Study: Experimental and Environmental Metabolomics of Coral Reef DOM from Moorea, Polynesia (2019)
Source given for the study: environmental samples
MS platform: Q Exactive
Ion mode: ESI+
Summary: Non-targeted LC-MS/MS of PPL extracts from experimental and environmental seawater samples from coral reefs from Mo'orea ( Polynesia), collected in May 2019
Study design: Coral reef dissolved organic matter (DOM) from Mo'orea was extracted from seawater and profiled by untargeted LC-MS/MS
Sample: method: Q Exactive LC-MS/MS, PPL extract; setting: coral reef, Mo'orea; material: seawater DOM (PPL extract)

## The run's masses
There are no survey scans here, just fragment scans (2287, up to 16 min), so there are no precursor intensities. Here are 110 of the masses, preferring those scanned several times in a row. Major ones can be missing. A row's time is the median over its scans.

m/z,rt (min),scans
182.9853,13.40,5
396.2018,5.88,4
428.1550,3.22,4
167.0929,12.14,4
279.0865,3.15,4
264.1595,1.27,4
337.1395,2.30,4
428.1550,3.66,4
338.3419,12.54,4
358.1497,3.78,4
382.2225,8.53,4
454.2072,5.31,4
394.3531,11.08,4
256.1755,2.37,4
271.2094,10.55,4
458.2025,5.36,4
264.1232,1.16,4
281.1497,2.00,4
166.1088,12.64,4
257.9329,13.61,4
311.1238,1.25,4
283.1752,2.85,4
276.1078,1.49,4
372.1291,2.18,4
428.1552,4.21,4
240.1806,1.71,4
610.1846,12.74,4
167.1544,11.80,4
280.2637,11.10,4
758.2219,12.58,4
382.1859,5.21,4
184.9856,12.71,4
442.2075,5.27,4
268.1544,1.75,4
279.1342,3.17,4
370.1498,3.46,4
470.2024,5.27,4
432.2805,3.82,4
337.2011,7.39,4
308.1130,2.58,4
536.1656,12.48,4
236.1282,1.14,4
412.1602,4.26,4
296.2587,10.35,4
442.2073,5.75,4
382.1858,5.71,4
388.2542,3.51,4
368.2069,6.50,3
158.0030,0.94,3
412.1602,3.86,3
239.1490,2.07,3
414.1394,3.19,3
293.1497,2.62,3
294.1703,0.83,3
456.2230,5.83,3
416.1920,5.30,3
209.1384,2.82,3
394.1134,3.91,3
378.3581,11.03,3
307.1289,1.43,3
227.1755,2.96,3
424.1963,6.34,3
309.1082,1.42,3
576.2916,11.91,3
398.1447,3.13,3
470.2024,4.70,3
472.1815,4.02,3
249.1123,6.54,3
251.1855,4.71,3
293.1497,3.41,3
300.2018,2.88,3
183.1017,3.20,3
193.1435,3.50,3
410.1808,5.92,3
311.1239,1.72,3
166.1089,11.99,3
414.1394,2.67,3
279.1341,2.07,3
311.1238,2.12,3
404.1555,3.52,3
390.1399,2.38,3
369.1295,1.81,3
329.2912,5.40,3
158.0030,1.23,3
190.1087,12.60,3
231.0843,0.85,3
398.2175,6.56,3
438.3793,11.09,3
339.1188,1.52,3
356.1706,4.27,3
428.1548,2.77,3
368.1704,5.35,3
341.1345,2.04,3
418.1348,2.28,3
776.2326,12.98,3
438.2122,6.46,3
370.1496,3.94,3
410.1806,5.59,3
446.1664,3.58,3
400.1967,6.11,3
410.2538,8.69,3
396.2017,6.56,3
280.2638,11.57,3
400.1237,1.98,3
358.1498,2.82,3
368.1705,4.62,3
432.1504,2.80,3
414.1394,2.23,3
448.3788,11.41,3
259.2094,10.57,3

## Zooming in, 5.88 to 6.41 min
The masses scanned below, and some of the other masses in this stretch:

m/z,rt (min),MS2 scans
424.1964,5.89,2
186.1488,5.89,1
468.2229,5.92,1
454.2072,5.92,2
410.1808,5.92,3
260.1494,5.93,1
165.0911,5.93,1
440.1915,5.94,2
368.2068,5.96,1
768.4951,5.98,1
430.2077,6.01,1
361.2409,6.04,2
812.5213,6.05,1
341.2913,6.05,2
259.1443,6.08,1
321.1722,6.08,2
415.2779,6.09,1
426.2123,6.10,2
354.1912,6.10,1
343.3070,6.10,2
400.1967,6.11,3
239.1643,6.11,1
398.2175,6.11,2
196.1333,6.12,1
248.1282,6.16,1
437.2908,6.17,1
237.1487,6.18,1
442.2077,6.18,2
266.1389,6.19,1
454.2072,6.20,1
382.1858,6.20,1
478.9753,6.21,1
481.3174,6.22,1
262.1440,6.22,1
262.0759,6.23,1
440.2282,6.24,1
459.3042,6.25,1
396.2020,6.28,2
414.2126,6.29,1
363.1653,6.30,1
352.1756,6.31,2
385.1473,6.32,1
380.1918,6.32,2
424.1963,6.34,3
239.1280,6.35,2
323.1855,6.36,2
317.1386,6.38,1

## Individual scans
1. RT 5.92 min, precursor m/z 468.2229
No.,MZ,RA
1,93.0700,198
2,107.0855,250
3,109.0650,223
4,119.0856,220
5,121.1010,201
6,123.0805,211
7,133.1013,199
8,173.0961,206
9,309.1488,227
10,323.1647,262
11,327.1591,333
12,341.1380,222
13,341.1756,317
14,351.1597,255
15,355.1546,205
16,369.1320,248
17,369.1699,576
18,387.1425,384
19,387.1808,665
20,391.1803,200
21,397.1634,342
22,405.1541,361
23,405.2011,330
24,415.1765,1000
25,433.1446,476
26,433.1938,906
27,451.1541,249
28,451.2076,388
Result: Ion formula C23H34NO9+; adduct and structure open. (p = 0.99).
Peaks: 93.0700 = C7H9+ | 107.0855 = C8H11+ | 109.0650 = C7H9O+ | 119.0856 = C9H11+ | 121.1010 = C9H13+ | 123.0805 = C8H11O+ | 133.1013 = C10H13+ | 173.0961 = C12H13O+ | 309.1488 = C20H21O3+ | 323.1647 = C21H23O3+ | 327.1591 = C20H23O4+ | 341.1380 = C20H21O5+ | 341.1756 = C21H25O4+ | 351.1597 = C22H23O4+ | 355.1546 = C21H23O5+ | 369.1699 = C22H25O5+ | 387.1808 = C22H27O6+ | 397.1634 = C23H25O6+ | 405.1541 = C21H25O8+ | 405.2011 = C18H31NO9+• | 415.1765 = C23H27O7+ loss of 2 H2O + NH3

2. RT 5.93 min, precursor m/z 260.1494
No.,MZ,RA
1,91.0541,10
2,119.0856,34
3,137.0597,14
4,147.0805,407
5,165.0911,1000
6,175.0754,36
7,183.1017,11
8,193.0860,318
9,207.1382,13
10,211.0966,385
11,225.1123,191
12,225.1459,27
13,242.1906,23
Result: Ion formula C12H22NO5+; adduct and structure open. (p = 1.00).
Peaks: 147.0805 = C10H11O+ | 165.0911 = C10H13O2+ | 193.0860 = C11H13O3+ | 211.0966 = C11H15O4+ | 225.1123 = C12H17O4+ loss of H2O + NH3

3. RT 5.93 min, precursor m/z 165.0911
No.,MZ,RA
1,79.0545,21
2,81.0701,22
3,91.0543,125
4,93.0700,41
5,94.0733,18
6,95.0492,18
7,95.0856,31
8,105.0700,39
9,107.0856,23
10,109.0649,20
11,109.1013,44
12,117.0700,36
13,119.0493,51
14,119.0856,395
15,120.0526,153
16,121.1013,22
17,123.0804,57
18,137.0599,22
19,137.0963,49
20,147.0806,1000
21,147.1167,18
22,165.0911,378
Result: Ion formula C10H13O2+; adduct and structure open. (p = 1.00).
Peaks: 91.0543 = C7H7+ loss of C3H6O2 | 93.0700 = C7H9+ loss of C3H4O2 | 109.1013 = C8H13+ loss of C2O2 | 119.0493 = C8H7O+ loss of C2H6O | 119.0856 = C9H11+ loss of CH2O2 | 123.0804 = C8H11O+ loss of C2H2O | 137.0963 = C9H13O+ loss of CO | 147.0806 = C10H11O+ loss of H2O | 165.0911 = precursor

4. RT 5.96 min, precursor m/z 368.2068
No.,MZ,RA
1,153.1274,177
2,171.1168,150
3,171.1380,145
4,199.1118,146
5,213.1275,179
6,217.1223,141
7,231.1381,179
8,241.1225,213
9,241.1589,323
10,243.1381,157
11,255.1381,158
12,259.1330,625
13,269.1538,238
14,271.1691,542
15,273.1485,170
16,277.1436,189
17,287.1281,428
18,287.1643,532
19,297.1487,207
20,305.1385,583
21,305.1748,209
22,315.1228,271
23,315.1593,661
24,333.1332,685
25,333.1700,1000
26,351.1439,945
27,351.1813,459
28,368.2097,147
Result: C19H30NO6+; most likely C19H26O6 as [M+NH4]+. No structure assigned. (p = 0.99).
Peaks: 153.1274 = C10H17O+ | 171.1168 = C13H15+ loss of C6H15NO6 | 171.1380 = C10H19O2+ loss of C9H11NO4 | 199.1118 = C14H15O+ | 217.1223 = C14H17O2+ loss of C5H13NO4 | 231.1381 = C15H19O2+ loss of C4H11NO4 | 241.1225 = C16H17O2+ | 241.1589 = C17H21O+ | 243.1381 = C16H19O2+ | 255.1381 = C17H19O2+ | 259.1330 = C16H19O3+ | 269.1538 = C18H21O2+ | 271.1691 = C18H23O2+ | 273.1485 = C17H21O3+ | 277.1436 = C16H21O4+ loss of C3H9NO2 | 287.1281 = C17H19O4+ | 287.1643 = C18H23O3+ | 297.1487 = C19H21O3+ | 305.1385 = C17H21O5+ | 305.1748 = C18H25O4+ loss of CH5NO2 | 315.1593 = C19H23O4+ loss of 2 H2O + NH3 | 333.1700 = C19H25O5+ loss of H2O + NH3 | 351.1813 = C19H27O6+ loss of NH3 | 368.2097 = precursor

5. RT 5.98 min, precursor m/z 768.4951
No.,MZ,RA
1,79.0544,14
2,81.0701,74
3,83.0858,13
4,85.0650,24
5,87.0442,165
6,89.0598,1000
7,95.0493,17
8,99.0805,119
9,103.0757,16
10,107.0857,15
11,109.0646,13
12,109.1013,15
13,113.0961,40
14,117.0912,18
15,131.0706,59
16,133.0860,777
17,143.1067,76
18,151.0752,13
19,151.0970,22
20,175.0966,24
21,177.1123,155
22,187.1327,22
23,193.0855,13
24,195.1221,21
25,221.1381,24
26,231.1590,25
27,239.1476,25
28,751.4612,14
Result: C34H74NO17+; most likely C34H70O17 as [M+NH4]+. No structure assigned. (p = 0.92). Likely class: Organooxygen compounds.
Chance of each structure for C34H70O17 [M+NH4]+: CCC(CO)(COCCOCCOCCOCCOCCOCCOCCO)COCCOCCOCCOCCOCCOCCOCCO (in silico) (0.07) | CCC(COCCOCCOCCOCCO)(COCCOCCOCCOCCOCCO)COCCOCCOCCOCCOCCO (in silico) (0.04) | not listed (0.89)
Peaks: 81.0701 = C6H9+ | 87.0442 = C4H7O2+ | 89.0598 = C4H9O2+ | 99.0805 = C6H11O+ | 131.0706 = C6H11O3+ | 133.0860 = C6H13O3+ | 143.1067 = C8H15O2+ | 177.1123 = C8H17O4+

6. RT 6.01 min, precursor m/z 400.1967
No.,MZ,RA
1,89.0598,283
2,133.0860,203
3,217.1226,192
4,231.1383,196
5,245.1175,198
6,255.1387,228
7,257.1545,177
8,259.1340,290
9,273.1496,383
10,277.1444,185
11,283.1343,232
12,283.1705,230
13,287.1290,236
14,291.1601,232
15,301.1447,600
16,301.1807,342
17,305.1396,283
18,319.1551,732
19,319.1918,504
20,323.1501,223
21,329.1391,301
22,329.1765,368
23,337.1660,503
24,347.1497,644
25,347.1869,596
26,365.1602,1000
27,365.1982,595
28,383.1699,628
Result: C19H30NO8+; most likely C19H26O8 as [M+NH4]+. No structure assigned. (p = 0.97).
Peaks: 89.0598 = C4H9O2+ | 133.0860 = C6H13O3+ | 217.1226 = C14H17O2+ loss of C5H13NO6 | 231.1383 = C15H19O2+ loss of C4H11NO6 | 255.1387 = C17H19O2+ | 257.1545 = C17H21O2+ | 259.1340 = C16H19O3+ | 273.1496 = C17H21O3+ | 277.1444 = C16H21O4+ loss of C3H9NO4 | 287.1290 = C17H19O4+ | 291.1601 = C17H23O4+ loss of C2H7NO4 | 301.1447 = C18H21O4+ | 305.1396 = C17H21O5+ | 319.1551 = C18H23O5+ | 323.1501 = C17H23O6+ loss of C2H7NO2 | 329.1391 = C19H21O5+ | 337.1660 = C18H25O6+ loss of CH5NO2 | 347.1497 = C19H23O6+ loss of 2 H2O + NH3 | 365.1602 = C19H25O7+ loss of H2O + NH3 | 383.1699 = C19H27O8+ loss of NH3

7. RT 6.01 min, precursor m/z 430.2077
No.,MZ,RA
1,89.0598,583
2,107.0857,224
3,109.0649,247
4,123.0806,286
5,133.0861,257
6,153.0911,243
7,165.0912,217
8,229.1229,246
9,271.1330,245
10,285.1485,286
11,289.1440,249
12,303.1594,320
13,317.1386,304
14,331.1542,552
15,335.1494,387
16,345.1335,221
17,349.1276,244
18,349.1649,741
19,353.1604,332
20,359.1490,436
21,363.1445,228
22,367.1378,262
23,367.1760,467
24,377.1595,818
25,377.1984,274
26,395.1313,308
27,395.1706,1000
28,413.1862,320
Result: C20H32NO9+; most likely C20H28O9 as [M+NH4]+. No structure assigned. (p = 0.97).
Peaks: 89.0598 = C4H9O2+ | 107.0857 = C8H11+ | 109.0649 = C7H9O+ | 123.0806 = C8H11O+ | 133.0861 = C6H13O3+ | 153.0911 = C9H13O2+ | 165.0912 = C10H13O2+ | 229.1229 = C15H17O2+ | 271.1330 = C17H19O3+ | 285.1485 = C18H21O3+ | 289.1440 = C17H21O4+ | 303.1594 = C18H23O4+ | 317.1386 = C18H21O5+ | 331.1542 = C19H23O5+ | 335.1494 = C18H23O6+ | 345.1335 = C19H21O6+ | 349.1276 = C18H21O7+ | 349.1649 = C19H25O6+ | 353.1604 = C18H25O7+ loss of C2H7NO2 | 359.1490 = C20H23O6+ | 363.1445 = C19H23O7+ | 367.1378 = C18H23O8+ | 367.1760 = C19H27O7+ loss of CH5NO2 | 377.1595 = C20H25O7+ loss of 2 H2O + NH3 | 395.1706 = C20H27O8+ loss of H2O + NH3

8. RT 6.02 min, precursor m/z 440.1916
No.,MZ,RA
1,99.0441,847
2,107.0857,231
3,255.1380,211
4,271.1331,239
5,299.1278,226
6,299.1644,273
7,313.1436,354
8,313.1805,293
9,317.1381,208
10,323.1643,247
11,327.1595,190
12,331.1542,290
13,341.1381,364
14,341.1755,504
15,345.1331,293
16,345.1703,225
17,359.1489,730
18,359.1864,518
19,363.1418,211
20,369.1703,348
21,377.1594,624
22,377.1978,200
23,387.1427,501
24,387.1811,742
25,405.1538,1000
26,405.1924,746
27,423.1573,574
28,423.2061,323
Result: C21H30NO9+; most likely C21H26O9 as [M+NH4]+. No structure assigned. (p = 0.94).
Peaks: 99.0441 = C5H7O2+ | 107.0857 = C8H11+ | 255.1380 = C17H19O2+ loss of C4H11NO7 | 271.1331 = C17H19O3+ loss of C4H11NO6 | 299.1278 = C18H19O4+ | 299.1644 = C19H23O3+ loss of C2H7NO6 | 313.1436 = C19H21O4+ | 313.1805 = C20H25O3+ loss of CH5NO6 | 317.1381 = C18H21O5+ loss of C3H9NO4 | 327.1595 = C20H23O4+ | 331.1542 = C19H23O5+ loss of C2H7NO4 | 341.1381 = C20H21O5+ | 345.1331 = C19H21O6+ | 345.1703 = C20H25O5+ loss of CH5NO4 | 359.1489 = C20H23O6+ | 377.1594 = C20H25O7+ loss of CH5NO2 | 387.1427 = C21H23O7+ loss of 2 H2O + NH3 | 405.1538 = C21H25O8+ loss of H2O + NH3

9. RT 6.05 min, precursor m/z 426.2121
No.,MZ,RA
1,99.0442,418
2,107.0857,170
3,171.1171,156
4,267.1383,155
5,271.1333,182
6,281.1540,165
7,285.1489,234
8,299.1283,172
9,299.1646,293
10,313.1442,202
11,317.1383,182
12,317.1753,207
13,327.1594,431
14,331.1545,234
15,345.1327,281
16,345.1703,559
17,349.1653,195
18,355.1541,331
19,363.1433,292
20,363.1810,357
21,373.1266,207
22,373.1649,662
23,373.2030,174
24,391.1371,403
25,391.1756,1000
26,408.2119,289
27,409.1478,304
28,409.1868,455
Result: C21H32NO8+; most likely C21H28O8 as [M+NH4]+. No structure assigned. (p = 0.97).
Peaks: 99.0442 = C5H7O2+ | 107.0857 = C8H11+ | 171.1171 = C13H15+ | 267.1383 = C18H19O2+ | 281.1540 = C19H21O2+ | 285.1489 = C18H21O3+ | 299.1283 = C18H19O4+ | 299.1646 = C19H23O3+ | 313.1442 = C19H21O4+ | 317.1383 = C18H21O5+ | 317.1753 = C19H25O4+ loss of C2H7NO4 | 327.1594 = C20H23O4+ | 331.1545 = C19H23O5+ | 345.1327 = C19H21O6+ | 345.1703 = C20H25O5+ | 349.1653 = C19H25O6+ loss of C2H7NO2 | 355.1541 = C21H23O5+ | 363.1433 = C19H23O7+ | 363.1810 = C20H27O6+ loss of CH5NO2 | 373.1649 = C21H25O6+ loss of 2 H2O + NH3 | 391.1756 = C21H27O7+ loss of H2O + NH3 | 409.1868 = C21H29O8+ loss of NH3

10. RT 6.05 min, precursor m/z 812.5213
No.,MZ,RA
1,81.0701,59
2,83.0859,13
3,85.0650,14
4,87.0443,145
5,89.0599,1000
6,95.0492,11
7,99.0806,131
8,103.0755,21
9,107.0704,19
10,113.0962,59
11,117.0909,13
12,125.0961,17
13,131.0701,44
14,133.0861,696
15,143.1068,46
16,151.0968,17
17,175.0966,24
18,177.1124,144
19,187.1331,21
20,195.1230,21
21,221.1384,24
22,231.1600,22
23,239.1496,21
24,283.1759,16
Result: C36H78NO18+; most likely C36H74O18 as [M+NH4]+. No structure assigned. (p = 0.91).
Peaks: 81.0701 = C6H9+ | 87.0443 = C4H7O2+ | 89.0599 = C4H9O2+ | 99.0806 = C6H11O+ | 113.0962 = C7H13O+ | 131.0701 = C6H11O3+ | 133.0861 = C6H13O3+ | 143.1068 = C8H15O2+ | 177.1124 = C8H17O4+

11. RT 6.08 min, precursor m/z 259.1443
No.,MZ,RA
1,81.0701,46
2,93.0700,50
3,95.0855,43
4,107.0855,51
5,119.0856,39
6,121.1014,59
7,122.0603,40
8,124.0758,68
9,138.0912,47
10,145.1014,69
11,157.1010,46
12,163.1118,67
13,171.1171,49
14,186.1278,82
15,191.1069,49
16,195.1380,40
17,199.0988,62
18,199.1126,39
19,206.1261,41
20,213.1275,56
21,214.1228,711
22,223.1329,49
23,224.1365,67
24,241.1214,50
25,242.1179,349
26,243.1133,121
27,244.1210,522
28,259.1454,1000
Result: C15H19N2O2+; most likely C15H18N2O2 as [M+H]+. No structure assigned. (p = 0.89).
Peaks: 81.0701 = C6H9+ loss of C9H10N2O2 | 93.0700 = C7H9+ loss of C8H10N2O2 | 95.0855 = C7H11+ loss of C8H8N2O2 | 107.0855 = C8H11+ loss of C7H8N2O2 | 119.0856 = C9H11+ loss of C6H8N2O2 | 121.1014 = C9H13+ loss of C6H6N2O2 | 122.0603 = C7H8NO+ loss of C8H11NO | 124.0758 = C7H10NO+ loss of C8H9NO | 138.0912 = C8H12NO+ loss of C7H7NO | 145.1014 = C11H13+ loss of C4H6N2O2 | 157.1010 = C12H13+ loss of C3H6N2O2 | 163.1118 = C11H15O+ loss of C4H4N2O | 171.1171 = C13H15+ loss of C2H4N2O2 | 186.1278 = C13H16N+ loss of C2H3NO2 | 191.1069 = C12H15O2+ loss of C3H4N2 | 199.1126 = C14H15O+ loss of CH4N2O | 214.1228 = C14H16NO+ loss of CH3NO | 242.1179 = C15H16NO2+ loss of NH3 | 243.1133 = C14H15N2O2+ loss of CH4 | 244.1210 = C14H16N2O2+• | 259.1454 = precursor

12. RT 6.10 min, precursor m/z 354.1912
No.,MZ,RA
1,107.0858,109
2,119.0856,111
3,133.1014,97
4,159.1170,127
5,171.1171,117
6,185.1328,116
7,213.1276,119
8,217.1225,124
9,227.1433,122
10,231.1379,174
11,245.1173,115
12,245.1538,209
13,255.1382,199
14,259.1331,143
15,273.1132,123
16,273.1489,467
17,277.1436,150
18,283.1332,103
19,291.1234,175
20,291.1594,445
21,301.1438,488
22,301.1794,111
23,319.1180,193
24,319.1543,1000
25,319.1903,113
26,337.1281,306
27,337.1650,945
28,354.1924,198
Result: C18H28NO6+; most likely C18H24O6 as [M+NH4]+. No structure assigned. (p = 0.99).
Peaks: 107.0858 = C8H11+ | 119.0856 = C9H11+ | 133.1014 = C10H13+ | 159.1170 = C12H15+ loss of C6H13NO6 | 171.1171 = C13H15+ loss of C5H13NO6 | 185.1328 = C14H17+ loss of C4H11NO6 | 213.1276 = C15H17O+ | 217.1225 = C14H17O2+ loss of C4H11NO4 | 227.1433 = C16H19O+ | 231.1379 = C15H19O2+ loss of C3H9NO4 | 245.1173 = C15H17O3+ | 245.1538 = C16H21O2+ loss of C2H7NO4 | 255.1382 = C17H19O2+ | 259.1331 = C16H19O3+ | 273.1132 = C16H17O4+ | 273.1489 = C17H21O3+ | 277.1436 = C16H21O4+ loss of C2H7NO2 | 283.1332 = C18H19O3+ | 291.1234 = C16H19O5+ | 291.1594 = C17H23O4+ loss of CH5NO2 | 301.1438 = C18H21O4+ loss of 2 H2O + NH3 | 319.1543 = C18H23O5+ loss of H2O + NH3 | 337.1650 = C18H25O6+ loss of NH3 | 354.1924 = precursor

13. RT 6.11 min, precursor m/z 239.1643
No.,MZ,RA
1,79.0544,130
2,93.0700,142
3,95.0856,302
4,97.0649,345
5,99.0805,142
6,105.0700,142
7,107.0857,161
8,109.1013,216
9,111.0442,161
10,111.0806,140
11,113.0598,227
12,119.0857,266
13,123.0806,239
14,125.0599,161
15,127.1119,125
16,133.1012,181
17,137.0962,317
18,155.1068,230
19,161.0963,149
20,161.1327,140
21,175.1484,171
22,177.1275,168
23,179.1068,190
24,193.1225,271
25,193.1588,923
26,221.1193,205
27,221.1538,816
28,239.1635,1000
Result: Ion formula C14H23O3+; adduct and structure open. (p = 1.00).
Peaks: 79.0544 = C6H7+ loss of C8H16O3 | 93.0700 = C7H9+ loss of C7H14O3 | 95.0856 = C7H11+ loss of C7H12O3 | 97.0649 = C6H9O+ loss of C8H14O2 | 99.0805 = C6H11O+ loss of C8H12O2 | 105.0700 = C8H9+ loss of C6H14O3 | 107.0857 = C8H11+ loss of C6H12O3 | 109.1013 = C8H13+ loss of C6H10O3 | 111.0442 = C6H7O2+ loss of C8H16O | 111.0806 = C7H11O+ loss of C7H12O2 | 113.0598 = C6H9O2+ loss of C8H14O | 119.0857 = C9H11+ loss of C5H12O3 | 123.0806 = C8H11O+ loss of C6H12O2 | 125.0599 = C7H9O2+ loss of C7H14O | 127.1119 = C8H15O+ loss of C6H8O2 | 133.1012 = C10H13+ loss of C4H10O3 | 137.0962 = C9H13O+ loss of C5H10O2 | 155.1068 = C9H15O2+ loss of C5H8O | 161.0963 = C11H13O+ | 161.1327 = C12H17+ loss of C2H6O3 | 175.1484 = C13H19+ loss of CH2O2 + H2O | 177.1275 = C12H17O+ loss of C2H6O2 | 179.1068 = C11H15O2+ loss of C3H8O | 193.1225 = C12H17O2+ loss of C2H6O | 193.1588 = C13H21O+ loss of CH2O2 | 221.1538 = C14H21O2+ loss of H2O | 239.1635 = precursor

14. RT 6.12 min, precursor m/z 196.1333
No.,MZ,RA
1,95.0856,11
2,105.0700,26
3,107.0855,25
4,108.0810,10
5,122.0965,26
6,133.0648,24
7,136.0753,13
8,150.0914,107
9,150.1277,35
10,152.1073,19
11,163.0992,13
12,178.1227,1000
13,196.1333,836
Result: Ion formula C11H18NO2+; adduct and structure open. (p = 1.00).
Peaks: 150.0914 = C9H12NO+ loss of C2H6O | 178.1227 = C11H16NO+ loss of H2O | 196.1333 = precursor

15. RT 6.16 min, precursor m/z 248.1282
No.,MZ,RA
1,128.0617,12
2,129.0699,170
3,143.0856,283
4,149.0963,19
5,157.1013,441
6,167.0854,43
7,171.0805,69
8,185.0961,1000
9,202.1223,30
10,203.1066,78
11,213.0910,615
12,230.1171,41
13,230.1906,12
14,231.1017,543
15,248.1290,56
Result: Ion formula C14H18NO3+; adduct and structure open. (p = 1.00).
Peaks: 129.0699 = C10H9+ loss of C4H9NO3 | 143.0856 = C11H11+ loss of C3H7NO3 | 157.1013 = C12H13+ loss of C2H5NO3 | 167.0854 = C13H11+ | 171.0805 = C12H11O+ loss of C2H7NO2 | 185.0961 = C13H13O+ loss of CH5NO2 | 203.1066 = C13H15O2+ loss of CH3NO | 213.0910 = C14H13O2+ loss of H2O + NH3 | 230.1171 = C14H16NO2+ loss of H2O | 231.1017 = C14H15O3+ loss of NH3 | 248.1290 = precursor

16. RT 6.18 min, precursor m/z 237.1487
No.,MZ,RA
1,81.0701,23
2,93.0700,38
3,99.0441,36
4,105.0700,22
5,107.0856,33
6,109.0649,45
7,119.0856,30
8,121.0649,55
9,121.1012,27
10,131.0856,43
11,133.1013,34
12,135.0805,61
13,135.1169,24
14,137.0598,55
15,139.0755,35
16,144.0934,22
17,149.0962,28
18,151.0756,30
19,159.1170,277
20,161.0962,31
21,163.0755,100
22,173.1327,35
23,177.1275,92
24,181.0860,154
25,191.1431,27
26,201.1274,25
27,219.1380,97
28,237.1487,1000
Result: C14H21O3+; most likely C14H20O3 as [M+H]+. No structure assigned. (p = 0.90).
Peaks: 81.0701 = C6H9+ loss of C8H12O3 | 93.0700 = C7H9+ loss of C7H12O3 | 99.0441 = C5H7O2+ loss of C9H14O | 105.0700 = C8H9+ loss of C6H12O3 | 107.0856 = C8H11+ loss of C6H10O3 | 109.0649 = C7H9O+ loss of C7H12O2 | 119.0856 = C9H11+ loss of C5H10O3 | 121.0649 = C8H9O+ loss of C6H12O2 | 121.1012 = C9H13+ loss of C5H8O3 | 131.0856 = C10H11+ loss of C4H10O3 | 133.1013 = C10H13+ loss of C4H8O3 | 135.0805 = C9H11O+ loss of C5H10O2 | 135.1169 = C10H15+ loss of C4H6O3 | 137.0598 = C8H9O2+ loss of C6H12O | 139.0755 = C8H11O2+ loss of C6H10O | 149.0962 = C10H13O+ loss of C4H8O2 | 151.0756 = C9H11O2+ loss of C5H10O | 159.1170 = C12H15+ loss of C2H6O3 | 161.0962 = C11H13O+ loss of C3H8O2 | 163.0755 = C10H11O2+ loss of C4H10O | 173.1327 = C13H17+ loss of CH2O2 + H2O | 177.1275 = C12H17O+ loss of C2H4O2 | 181.0860 = C10H13O3+ loss of C4H8 | 191.1431 = C13H19O+ loss of CH2O2 | 201.1274 = C14H17O+ loss of 2 H2O | 219.1380 = C14H19O2+ loss of H2O | 237.1487 = precursor

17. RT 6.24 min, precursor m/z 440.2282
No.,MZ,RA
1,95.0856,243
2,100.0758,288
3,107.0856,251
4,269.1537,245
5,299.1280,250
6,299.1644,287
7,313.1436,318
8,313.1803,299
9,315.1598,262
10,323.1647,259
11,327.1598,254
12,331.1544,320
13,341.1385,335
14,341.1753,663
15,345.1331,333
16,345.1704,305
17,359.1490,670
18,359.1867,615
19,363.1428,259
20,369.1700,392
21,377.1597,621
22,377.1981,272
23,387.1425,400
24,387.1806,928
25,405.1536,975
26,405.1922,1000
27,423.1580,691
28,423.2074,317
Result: Ion formula C22H34NO8+; adduct and structure open. (p = 0.99).
Peaks: 95.0856 = C7H11+ | 107.0856 = C8H11+ | 299.1644 = C19H23O3+ | 313.1436 = C19H21O4+ | 313.1803 = C20H25O3+ | 315.1598 = C19H23O4+ | 323.1647 = C21H23O3+ | 327.1598 = C20H23O4+ | 331.1544 = C19H23O5+ | 341.1385 = C20H21O5+ | 341.1753 = C21H25O4+ | 345.1331 = C19H21O6+ | 345.1704 = C20H25O5+ | 359.1490 = C20H23O6+ | 359.1867 = C21H27O5+ | 363.1428 = C19H23O7+ | 369.1700 = C22H25O5+ | 377.1597 = C20H25O7+ | 387.1806 = C22H27O6+ loss of 2 H2O + NH3 | 405.1922 = C22H29O7+ loss of H2O + NH3

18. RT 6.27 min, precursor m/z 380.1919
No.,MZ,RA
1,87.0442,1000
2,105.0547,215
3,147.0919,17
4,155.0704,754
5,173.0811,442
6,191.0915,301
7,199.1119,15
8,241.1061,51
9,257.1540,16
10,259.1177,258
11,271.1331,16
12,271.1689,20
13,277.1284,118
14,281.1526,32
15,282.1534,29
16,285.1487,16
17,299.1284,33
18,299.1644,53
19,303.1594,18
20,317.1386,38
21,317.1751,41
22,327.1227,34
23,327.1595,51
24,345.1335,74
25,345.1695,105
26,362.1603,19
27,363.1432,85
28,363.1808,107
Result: Likely CC(O)CC(=O)OC(C)CC(=O)OC(C)CC(=O)OC(C)CC(=O)O (C16H26O9, [M+NH4]+). (p = 0.70). Likely class: Carboxylic acids and derivatives.
Chance of each structure for C16H26O9 [M+NH4]+: CC(O)CC(=O)OC(C)CC(=O)OC(C)CC(=O)OC(C)CC(=O)O (0.70) | not listed (0.30)
Peaks: 87.0442 = C4H7O2+ | 105.0547 = C4H9O3+ | 155.0704 = C8H11O3+ | 173.0811 = C8H13O4+ | 191.0915 = C8H15O5+ loss of C8H15NO4 | 259.1177 = C12H19O6+ loss of C4H11NO3 | 277.1284 = C12H21O7+ loss of C4H9NO2

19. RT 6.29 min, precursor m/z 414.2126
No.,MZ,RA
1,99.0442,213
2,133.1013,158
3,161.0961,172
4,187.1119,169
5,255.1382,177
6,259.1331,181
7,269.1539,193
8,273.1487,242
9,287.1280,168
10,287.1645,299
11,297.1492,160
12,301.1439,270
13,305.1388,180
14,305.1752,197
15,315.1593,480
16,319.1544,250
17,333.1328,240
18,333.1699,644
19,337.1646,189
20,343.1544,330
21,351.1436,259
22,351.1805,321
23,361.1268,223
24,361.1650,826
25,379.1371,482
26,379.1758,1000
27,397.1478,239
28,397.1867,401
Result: C20H32NO8+; most likely C20H28O8 as [M+NH4]+. No structure assigned. (p = 0.95).
Peaks: 99.0442 = C5H7O2+ | 133.1013 = C10H13+ | 161.0961 = C11H13O+ | 187.1119 = C13H15O+ | 255.1382 = C17H19O2+ | 269.1539 = C18H21O2+ | 273.1487 = C17H21O3+ | 287.1280 = C17H19O4+ | 287.1645 = C18H23O3+ | 297.1492 = C19H21O3+ | 301.1439 = C18H21O4+ | 305.1388 = C17H21O5+ | 305.1752 = C18H25O4+ loss of C2H7NO4 | 315.1593 = C19H23O4+ | 319.1544 = C18H23O5+ | 333.1328 = C18H21O6+ | 333.1699 = C19H25O5+ | 337.1646 = C18H25O6+ loss of C2H7NO2 | 343.1544 = C20H23O5+ | 351.1436 = C18H23O7+ | 351.1805 = C19H27O6+ loss of CH5NO2 | 361.1650 = C20H25O6+ loss of 2 H2O + NH3 | 379.1758 = C20H27O7+ loss of H2O + NH3 | 397.1867 = C20H29O8+ loss of NH3

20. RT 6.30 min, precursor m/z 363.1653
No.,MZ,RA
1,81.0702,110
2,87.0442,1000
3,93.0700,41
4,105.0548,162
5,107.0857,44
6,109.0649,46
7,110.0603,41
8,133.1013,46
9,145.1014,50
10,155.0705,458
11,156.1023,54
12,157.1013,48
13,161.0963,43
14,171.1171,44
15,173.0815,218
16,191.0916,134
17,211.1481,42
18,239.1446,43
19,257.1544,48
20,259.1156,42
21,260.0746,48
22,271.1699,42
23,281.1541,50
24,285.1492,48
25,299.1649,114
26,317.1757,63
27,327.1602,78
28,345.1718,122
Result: Appears at about the same time as scan 18, and together they fit one molecule, C16H26O9, as [M+NH4]+ there and [M+H]+ here. So this ion is probably C16H27O9+.
Chance of each structure for C16H26O9 [M+H]+: CC(O)CC(=O)OC(C)CC(=O)OC(C)CC(=O)OC(C)CC(=O)O (0.50) | not listed (0.50)
Peaks: 81.0702 = C6H9+ | 87.0442 = C4H7O2+ | 93.0700 = C7H9+ | 105.0548 = C4H9O3+ | 107.0857 = C8H11+ | 109.0649 = C7H9O+ | 133.1013 = C10H13+ | 145.1014 = C11H13+ | 155.0705 = C8H11O3+ | 157.1013 = C12H13+ | 161.0963 = C11H13O+ | 171.1171 = C13H15+ | 173.0815 = C8H13O4+ loss of C8H14O5 | 191.0916 = C8H15O5+ loss of C8H12O4

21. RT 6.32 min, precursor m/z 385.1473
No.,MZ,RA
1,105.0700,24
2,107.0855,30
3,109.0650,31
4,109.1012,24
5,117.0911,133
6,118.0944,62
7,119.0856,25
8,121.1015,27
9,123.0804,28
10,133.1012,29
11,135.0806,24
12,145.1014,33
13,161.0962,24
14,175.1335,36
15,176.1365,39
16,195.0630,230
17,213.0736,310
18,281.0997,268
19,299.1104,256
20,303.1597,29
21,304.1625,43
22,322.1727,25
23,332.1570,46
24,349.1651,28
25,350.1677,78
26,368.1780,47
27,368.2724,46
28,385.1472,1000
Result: Comes out with scan 18, and together they fit one molecule, C16H26O9, as [M+NH4]+ there and [M+Na]+ here. That would make the ion C16H26NaO9+.
Chance of each structure for C16H26O9 [M+Na]+: CC(O)CC(=O)OC(C)CC(=O)OC(C)CC(=O)OC(C)CC(=O)O (0.46) | CCC(O)C(=O)OC(CC)C(=O)OC(CC)C(=O)OC(CC)C(=O)O (0.04) | not listed (0.50)
Peaks: 105.0700 = C8H9+ | 107.0855 = C8H11+ | 109.0650 = C7H9O+ | 109.1012 = C8H13+ | 117.0911 = C6H13O2+ | 119.0856 = C9H11+ | 121.1015 = C9H13+ | 123.0804 = C8H11O+ | 133.1012 = C10H13+ | 135.0806 = C9H11O+ | 145.1014 = C11H13+ | 161.0962 = C11H13O+ | 175.1335 = C9H19O3+ | 195.0630 = C8H12NaO4+ loss of C8H14O5 | 213.0736 = C8H14NaO5+ loss of C8H12O4 | 281.0997 = C12H18NaO6+ loss of C4H8O3 | 299.1104 = C12H20NaO7+ loss of C4H6O2 | 385.1472 = precursor

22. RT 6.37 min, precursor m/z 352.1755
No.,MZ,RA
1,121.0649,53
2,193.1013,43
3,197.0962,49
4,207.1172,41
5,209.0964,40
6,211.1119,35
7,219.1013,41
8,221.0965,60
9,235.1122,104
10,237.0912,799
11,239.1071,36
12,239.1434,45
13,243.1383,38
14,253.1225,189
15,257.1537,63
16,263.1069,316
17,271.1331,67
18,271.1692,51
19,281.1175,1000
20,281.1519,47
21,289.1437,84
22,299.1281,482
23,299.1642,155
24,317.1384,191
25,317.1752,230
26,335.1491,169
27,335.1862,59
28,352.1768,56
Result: C18H26NO6+; most likely C18H22O6 as [M+NH4]+. No structure assigned. (p = 0.94).
Peaks: 121.0649 = C8H9O+ | 193.1013 = C15H13+ | 207.1172 = C16H15+ | 209.0964 = C15H13O+ | 219.1013 = C13H15O3+ loss of C5H11NO3 | 221.0965 = C16H13O+ | 235.1122 = C17H15O+ | 237.0912 = C16H13O2+ | 239.1434 = C17H19O+ | 253.1225 = C17H17O2+ | 257.1537 = C17H21O2+ loss of CH5NO4 | 263.1069 = C18H15O2+ | 271.1331 = C17H19O3+ | 281.1175 = C18H17O3+ | 289.1437 = C17H21O4+ loss of CH5NO2 | 299.1281 = C18H19O4+ loss of 2 H2O + NH3 | 317.1384 = C18H21O5+ loss of H2O + NH3 | 335.1491 = C18H23O6+ loss of NH3 | 352.1768 = precursor

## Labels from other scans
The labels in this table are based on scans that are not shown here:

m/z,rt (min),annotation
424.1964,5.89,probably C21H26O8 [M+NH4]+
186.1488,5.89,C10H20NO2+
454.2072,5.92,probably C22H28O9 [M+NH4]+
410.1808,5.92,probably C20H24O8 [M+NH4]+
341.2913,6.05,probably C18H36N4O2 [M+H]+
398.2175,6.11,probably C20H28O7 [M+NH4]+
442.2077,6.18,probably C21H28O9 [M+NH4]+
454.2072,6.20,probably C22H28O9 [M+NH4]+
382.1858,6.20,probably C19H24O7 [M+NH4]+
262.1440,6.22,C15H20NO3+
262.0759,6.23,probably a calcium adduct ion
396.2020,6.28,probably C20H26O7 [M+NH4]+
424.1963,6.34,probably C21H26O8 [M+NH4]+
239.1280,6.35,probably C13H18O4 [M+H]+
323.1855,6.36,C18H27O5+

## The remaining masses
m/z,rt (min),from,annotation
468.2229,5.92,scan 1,C23H34NO9+
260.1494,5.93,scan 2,C12H22NO5+
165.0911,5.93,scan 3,C10H13O2+
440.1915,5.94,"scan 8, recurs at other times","probably C21H26O9 [M+NH4]+ (perhaps background, or a peak's tail)"
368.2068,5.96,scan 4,probably C19H26O6 [M+NH4]+
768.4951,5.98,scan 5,"probably C34H70O17 [M+NH4]+, in a PEG-type series, so probably a contaminant"
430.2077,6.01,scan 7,probably C20H28O9 [M+NH4]+
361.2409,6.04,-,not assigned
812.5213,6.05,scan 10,"probably C36H74O18 [M+NH4]+, in a PEG-type series, so probably a contaminant"
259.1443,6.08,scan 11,probably C15H18N2O2 [M+H]+
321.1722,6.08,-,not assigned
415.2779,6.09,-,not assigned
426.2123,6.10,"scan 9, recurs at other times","probably C21H28O8 [M+NH4]+ (perhaps background, or a peak's tail)"
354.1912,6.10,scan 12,probably C18H24O6 [M+NH4]+
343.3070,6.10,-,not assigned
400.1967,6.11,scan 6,probably C19H26O8 [M+NH4]+
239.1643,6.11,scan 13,C14H23O3+
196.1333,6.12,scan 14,C11H18NO2+
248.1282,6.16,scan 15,C14H18NO3+
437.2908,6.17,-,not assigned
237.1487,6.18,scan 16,probably C14H20O3 [M+H]+
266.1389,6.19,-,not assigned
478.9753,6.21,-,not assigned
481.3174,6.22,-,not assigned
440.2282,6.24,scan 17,C22H34NO8+
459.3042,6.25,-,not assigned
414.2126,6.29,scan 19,probably C20H28O8 [M+NH4]+
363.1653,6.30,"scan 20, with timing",probably [M+H]+ of the molecule that gives 380.1918 (C16H26O9)
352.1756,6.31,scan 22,probably C18H22O6 [M+NH4]+
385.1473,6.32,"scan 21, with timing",probably [M+Na]+ of the molecule that gives 380.1918 (C16H26O9)
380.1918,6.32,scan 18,"likely CC(O)CC(=O)OC(C)CC(=O)OC(C)CC(=O)OC(C)CC(=O)O, C16H26O9 [M+NH4]+"
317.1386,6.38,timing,probably [M+H-H2O]+ of the molecule that gives 352.1756 (C18H22O6)

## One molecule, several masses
- At 6.31 min, 2 masses probably come from one molecule, C18H22O6: 352.1756 [M+NH4]+ and 317.1386 [M+H-H2O]+.
- At 6.32 min, 3 masses probably come from one molecule, likely CC(O)CC(=O)OC(C)CC(=O)OC(C)CC(=O)OC(C)CC(=O)O (C16H26O9): 380.1918 [M+NH4]+, 363.1653 [M+H]+ and 385.1473 [M+Na]+.